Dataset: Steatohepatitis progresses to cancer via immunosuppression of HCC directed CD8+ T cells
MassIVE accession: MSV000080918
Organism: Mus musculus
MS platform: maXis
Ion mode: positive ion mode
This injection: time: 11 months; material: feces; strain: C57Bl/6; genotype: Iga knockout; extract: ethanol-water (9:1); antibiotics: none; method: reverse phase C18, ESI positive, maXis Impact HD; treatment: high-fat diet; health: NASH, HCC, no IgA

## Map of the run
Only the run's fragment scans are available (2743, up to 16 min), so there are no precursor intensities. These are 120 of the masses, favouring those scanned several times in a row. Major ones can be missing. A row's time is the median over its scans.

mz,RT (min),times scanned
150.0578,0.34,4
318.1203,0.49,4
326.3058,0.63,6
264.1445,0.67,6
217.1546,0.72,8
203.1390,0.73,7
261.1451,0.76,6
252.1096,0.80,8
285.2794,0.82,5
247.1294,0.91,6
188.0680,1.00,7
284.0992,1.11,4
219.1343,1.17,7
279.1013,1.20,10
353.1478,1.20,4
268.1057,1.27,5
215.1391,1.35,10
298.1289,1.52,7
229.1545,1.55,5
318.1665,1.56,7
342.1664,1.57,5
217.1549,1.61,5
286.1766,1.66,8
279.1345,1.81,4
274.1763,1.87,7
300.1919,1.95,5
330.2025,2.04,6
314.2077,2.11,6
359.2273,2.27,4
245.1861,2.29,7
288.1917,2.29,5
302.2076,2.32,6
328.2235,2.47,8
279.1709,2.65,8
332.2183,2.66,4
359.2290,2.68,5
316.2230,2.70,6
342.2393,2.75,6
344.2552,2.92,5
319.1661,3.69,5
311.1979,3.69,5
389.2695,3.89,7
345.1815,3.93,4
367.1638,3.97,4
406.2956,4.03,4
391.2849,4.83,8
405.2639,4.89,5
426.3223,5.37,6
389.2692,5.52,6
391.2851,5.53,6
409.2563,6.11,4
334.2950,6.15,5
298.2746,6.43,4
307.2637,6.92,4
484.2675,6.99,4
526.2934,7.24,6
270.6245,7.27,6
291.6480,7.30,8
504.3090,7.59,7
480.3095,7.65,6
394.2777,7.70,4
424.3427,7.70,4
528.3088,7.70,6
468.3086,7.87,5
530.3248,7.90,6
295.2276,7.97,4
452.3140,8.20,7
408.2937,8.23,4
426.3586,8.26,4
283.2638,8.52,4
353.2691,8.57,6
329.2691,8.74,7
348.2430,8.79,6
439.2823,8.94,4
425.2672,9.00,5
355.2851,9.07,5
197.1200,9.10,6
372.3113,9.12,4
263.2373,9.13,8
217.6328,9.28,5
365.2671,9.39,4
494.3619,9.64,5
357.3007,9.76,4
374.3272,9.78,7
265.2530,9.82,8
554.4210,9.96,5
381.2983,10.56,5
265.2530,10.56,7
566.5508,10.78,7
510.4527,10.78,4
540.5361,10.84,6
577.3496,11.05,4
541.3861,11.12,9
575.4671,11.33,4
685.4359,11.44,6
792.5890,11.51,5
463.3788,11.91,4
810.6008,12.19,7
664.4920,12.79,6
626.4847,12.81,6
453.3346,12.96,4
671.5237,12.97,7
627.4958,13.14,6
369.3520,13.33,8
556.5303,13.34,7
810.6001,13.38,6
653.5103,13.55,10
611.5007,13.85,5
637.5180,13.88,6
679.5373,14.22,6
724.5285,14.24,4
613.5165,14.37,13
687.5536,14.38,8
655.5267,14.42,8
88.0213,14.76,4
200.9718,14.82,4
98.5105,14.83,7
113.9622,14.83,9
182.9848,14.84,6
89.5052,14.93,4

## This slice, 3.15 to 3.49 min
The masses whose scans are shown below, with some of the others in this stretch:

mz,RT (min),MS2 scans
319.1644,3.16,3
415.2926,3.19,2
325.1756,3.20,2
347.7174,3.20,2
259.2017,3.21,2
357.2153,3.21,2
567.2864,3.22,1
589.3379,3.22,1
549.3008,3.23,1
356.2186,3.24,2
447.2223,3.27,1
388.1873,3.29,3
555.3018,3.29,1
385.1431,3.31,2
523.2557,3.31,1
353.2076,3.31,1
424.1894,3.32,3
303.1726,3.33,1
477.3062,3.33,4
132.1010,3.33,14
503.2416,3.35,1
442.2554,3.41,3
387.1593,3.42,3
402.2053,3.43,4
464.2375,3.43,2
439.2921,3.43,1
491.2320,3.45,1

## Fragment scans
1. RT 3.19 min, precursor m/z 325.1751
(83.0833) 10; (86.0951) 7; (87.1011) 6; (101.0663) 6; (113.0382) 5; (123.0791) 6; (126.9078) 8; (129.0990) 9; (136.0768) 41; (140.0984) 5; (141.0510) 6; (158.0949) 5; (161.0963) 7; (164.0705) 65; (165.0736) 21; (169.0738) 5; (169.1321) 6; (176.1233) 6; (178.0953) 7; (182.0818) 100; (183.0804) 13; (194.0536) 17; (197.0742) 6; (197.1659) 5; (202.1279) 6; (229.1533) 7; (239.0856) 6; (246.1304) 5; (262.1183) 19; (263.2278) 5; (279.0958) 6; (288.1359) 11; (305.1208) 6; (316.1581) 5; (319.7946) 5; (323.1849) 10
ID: Best ion formula, uncertain: C16H25N2O5+. This spectrum alone may not be enough to confirm it.

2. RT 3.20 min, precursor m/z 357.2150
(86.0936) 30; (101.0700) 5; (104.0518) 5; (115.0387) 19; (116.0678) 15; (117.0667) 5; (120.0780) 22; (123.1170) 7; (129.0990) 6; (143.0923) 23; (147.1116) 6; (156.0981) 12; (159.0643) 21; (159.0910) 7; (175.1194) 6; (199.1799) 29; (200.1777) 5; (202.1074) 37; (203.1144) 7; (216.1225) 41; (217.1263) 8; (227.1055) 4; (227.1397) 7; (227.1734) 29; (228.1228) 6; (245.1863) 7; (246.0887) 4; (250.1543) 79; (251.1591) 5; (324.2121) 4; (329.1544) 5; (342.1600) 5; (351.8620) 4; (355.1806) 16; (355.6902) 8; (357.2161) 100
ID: Small ions: 159.0910 C10H11N2+, 143.0923 C5H11N4O+, 123.1170 C9H15+, 115.0387 C5H7O3+, 101.0700 C4H9N2O+. No formula scored well. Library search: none.

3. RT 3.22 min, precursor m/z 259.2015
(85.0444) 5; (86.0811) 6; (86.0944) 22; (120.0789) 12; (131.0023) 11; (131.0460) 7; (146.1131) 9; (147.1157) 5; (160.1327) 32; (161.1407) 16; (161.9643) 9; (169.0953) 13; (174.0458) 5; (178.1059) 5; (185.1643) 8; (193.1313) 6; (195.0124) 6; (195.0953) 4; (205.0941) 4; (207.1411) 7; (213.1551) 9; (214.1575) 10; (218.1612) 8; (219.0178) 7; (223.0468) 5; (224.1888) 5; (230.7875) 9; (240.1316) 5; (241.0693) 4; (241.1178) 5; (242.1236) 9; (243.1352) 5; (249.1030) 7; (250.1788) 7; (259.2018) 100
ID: Best ion formula, uncertain: C13H27N2O3+.

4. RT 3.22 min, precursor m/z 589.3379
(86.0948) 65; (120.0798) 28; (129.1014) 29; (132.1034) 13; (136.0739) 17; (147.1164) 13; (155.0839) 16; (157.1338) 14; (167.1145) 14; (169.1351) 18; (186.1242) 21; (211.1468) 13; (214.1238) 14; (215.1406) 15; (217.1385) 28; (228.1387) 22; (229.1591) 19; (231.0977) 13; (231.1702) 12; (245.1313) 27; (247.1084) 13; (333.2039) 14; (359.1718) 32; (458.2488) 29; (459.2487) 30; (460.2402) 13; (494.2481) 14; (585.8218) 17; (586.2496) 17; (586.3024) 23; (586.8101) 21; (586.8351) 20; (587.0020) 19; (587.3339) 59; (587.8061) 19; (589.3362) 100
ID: Small ions: 157.1338 C8H17N2O+, 147.1164 C11H15+, 120.0798 C8H10N+. No formula scored well. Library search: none.

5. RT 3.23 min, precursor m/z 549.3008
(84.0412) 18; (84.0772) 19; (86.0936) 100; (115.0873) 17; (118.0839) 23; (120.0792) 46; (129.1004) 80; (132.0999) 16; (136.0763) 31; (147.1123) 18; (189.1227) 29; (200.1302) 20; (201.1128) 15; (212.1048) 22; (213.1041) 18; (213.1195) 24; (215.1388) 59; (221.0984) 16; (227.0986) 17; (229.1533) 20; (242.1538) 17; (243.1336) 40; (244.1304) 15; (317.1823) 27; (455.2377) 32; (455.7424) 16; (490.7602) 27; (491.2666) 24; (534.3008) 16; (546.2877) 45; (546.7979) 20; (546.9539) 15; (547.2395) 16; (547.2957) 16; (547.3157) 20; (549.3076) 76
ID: Small ions: 147.1123 C6H15N2O2+. No formula scored well. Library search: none.

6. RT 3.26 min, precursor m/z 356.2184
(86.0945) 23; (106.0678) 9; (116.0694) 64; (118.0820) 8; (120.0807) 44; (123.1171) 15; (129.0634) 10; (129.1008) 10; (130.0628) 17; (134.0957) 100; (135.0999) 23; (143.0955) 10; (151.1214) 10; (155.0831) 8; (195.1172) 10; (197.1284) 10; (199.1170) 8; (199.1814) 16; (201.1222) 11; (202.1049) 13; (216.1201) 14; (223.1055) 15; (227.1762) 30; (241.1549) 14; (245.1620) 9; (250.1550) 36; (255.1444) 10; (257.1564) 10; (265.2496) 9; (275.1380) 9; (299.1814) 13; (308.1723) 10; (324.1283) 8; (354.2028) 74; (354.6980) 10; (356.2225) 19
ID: Likely formula C17H29N3O5 ([M+H]+, ion C17H30N3O5+). A better scan would help confirm this.
Chance of each structure for C17H29N3O5 [M+H]+: CCCNC1OC1C(=O)NC(C(=O)N1CCCC1C(=O)O)C(C)CC, p=0.11; CCCNC(=O)C1OC1NC(C(=O)N1CCCC1C(=O)O)C(C)CC, p=0.04; something else, p=0.85
Peak formulas, by exact mass: 308.1723 = C16H24N2O4+•; 275.1380 = C15H19N2O3+; 250.1550 = C13H20N3O2+ (loss of C4H10O3); 241.1549 = C12H21N2O3+ (loss of C5H9NO2); 201.1222 = C9H17N2O3+ (loss of C8H13NO2); 197.1284 = C10H17N2O2+ (loss of C7H13NO3); 195.1172 = C15H15+; 134.0957 = C9H12N+; 123.1171 = C9H15+; 120.0807 = C8H10N+; 116.0694 = C5H10NO2+

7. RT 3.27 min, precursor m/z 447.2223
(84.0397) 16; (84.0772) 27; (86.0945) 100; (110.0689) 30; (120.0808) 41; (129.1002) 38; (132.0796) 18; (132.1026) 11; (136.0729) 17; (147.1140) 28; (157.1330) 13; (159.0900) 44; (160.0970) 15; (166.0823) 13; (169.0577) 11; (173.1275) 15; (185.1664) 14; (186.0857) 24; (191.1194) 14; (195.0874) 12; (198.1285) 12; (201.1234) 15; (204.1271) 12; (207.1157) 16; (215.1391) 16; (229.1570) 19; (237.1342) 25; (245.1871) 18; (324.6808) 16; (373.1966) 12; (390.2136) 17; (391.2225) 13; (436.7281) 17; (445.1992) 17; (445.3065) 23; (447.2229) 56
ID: Small ions: 160.0970 C7H14NO3+, 157.1330 C8H17N2O+, 120.0808 C8H10N+. No formula scored well. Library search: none.

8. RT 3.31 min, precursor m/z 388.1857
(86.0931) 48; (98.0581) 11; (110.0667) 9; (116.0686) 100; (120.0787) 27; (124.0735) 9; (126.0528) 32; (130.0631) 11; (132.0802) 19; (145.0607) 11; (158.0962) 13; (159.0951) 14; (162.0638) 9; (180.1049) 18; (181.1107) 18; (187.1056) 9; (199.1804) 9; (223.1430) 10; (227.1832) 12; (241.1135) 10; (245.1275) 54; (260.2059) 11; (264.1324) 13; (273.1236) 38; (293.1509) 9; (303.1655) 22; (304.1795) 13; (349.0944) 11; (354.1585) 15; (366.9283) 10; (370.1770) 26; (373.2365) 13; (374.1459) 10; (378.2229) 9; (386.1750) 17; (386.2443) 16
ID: The ion is C20H26N3O5+. A better scan would help confirm this.

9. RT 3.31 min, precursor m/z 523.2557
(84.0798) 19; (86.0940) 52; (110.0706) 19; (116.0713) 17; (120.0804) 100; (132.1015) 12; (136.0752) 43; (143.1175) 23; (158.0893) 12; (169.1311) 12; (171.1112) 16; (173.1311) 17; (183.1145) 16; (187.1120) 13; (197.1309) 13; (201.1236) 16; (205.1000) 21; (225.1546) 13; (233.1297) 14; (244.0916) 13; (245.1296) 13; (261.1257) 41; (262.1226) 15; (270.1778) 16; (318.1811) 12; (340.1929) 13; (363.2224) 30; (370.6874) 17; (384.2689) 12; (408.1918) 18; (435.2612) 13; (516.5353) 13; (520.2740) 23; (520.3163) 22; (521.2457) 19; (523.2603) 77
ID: Small ions: 143.1175 C7H15N2O+, 136.0752 C8H10NO+, 132.1015 C6H14NO2+, 120.0804 C8H10N+, 110.0706 C5H8N3+. No formula scored well. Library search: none.

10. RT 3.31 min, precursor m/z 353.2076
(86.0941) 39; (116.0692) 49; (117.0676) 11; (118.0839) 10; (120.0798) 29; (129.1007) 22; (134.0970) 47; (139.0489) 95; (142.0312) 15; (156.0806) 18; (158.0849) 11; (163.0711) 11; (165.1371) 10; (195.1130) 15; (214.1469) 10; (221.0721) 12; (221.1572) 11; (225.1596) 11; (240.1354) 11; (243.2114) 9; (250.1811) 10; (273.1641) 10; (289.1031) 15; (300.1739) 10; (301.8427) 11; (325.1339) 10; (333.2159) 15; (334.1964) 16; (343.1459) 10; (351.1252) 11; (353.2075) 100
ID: Small ions: 120.0798 C8H10N+. No formula scored well. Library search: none.

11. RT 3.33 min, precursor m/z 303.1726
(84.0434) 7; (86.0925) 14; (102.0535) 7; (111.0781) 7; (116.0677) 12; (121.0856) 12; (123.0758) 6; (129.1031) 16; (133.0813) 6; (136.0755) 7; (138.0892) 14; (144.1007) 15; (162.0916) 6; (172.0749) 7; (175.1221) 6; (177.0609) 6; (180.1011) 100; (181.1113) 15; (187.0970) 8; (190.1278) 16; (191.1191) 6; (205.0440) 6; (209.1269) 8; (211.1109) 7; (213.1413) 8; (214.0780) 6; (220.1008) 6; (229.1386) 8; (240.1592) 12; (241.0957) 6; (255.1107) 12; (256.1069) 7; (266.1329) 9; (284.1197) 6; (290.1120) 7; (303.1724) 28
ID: Small ions: 121.0856 C5H13O3+, 84.0434 C4H6NO+. No formula scored well. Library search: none.

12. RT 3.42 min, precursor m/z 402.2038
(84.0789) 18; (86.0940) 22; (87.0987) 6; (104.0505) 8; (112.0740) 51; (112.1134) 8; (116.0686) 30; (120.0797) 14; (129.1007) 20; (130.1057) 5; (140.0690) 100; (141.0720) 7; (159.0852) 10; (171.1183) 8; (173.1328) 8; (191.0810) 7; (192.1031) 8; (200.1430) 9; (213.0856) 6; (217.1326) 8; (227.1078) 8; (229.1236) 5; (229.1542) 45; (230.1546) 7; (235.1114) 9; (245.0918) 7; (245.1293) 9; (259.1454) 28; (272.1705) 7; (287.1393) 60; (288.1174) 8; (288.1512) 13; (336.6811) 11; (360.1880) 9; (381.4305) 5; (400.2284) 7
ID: Best ion formula, uncertain: C21H28N3O5+. A better scan would help confirm this.

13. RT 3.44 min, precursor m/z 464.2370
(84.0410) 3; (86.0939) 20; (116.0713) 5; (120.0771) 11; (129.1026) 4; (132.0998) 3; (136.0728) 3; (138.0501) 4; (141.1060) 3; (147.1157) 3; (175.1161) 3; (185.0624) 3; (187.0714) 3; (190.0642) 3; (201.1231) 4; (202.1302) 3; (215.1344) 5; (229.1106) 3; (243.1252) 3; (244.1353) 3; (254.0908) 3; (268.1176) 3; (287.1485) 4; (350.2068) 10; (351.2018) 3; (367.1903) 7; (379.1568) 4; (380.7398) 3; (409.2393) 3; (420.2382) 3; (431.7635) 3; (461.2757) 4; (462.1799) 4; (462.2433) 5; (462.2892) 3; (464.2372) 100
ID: The ion is C21H35N3NaO7+. Another ion of the same compound would help confirm this.

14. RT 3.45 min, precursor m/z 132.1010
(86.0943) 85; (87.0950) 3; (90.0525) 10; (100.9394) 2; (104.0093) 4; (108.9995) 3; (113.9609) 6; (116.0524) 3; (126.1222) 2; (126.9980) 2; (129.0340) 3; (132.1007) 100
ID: Precursor loses C3H6 to 90.0525, CH2O2 to 86.0943. No formula scored well. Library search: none.

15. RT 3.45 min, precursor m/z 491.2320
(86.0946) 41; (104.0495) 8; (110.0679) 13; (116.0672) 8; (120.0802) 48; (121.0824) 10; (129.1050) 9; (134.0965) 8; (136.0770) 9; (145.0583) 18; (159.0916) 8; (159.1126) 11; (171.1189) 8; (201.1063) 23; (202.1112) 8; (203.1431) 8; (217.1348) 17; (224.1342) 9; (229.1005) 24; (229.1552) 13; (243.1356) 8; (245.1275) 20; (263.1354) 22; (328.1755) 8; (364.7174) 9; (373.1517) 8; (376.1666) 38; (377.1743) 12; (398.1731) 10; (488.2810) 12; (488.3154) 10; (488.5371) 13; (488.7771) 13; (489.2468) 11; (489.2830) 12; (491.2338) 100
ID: Best ion formula, uncertain: C24H35N4O5S+.
Peak formulas, by exact mass: 491.2338 = C24H35N4O5S+ precursor; 398.1731 = C18H28N3O5S+ (loss of C6H7N); 377.1743 = C19H27N3O3S+•; 376.1666 = C19H26N3O3S+ (loss of C5H9NO2); 373.1517 = C15H25N4O5S+ (loss of C9H10); 263.1354 = C9H19N4O5+; 245.1275 = C14H17N2O2+; 243.1356 = C14H17N3O+•; 224.1342 = C12H20N2S+•; 203.1431 = C14H19O+; 171.1189 = C10H19S+; 159.1126 = C7H15N2O2+; 159.0916 = C10H11N2+; 134.0965 = C9H12N+; 120.0802 = C8H10N+; 104.0495 = C7H6N+

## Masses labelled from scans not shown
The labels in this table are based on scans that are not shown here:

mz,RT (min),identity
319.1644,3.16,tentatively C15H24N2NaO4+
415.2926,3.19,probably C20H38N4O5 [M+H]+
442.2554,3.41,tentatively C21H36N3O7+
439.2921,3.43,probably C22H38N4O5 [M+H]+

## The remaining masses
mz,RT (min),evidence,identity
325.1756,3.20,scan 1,tentatively C16H25N2O5+
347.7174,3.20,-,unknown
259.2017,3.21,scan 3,tentatively C13H27N2O3+
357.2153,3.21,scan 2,unknown
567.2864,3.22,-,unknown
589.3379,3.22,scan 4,unknown
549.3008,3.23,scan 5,unknown
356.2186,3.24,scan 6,probably C17H29N3O5 [M+H]+
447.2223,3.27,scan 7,unknown
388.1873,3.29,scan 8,probably C20H26N3O5+
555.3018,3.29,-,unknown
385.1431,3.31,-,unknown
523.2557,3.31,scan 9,unknown
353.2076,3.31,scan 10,unknown
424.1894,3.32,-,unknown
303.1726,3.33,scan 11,unknown
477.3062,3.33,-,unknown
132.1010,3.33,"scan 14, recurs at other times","unknown (perhaps background, or a peak's tail)"
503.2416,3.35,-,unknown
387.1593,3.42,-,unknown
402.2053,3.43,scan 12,tentatively C21H28N3O5+
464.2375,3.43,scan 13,probably C21H35N3NaO7+
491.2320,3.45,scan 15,tentatively C24H35N4O5S+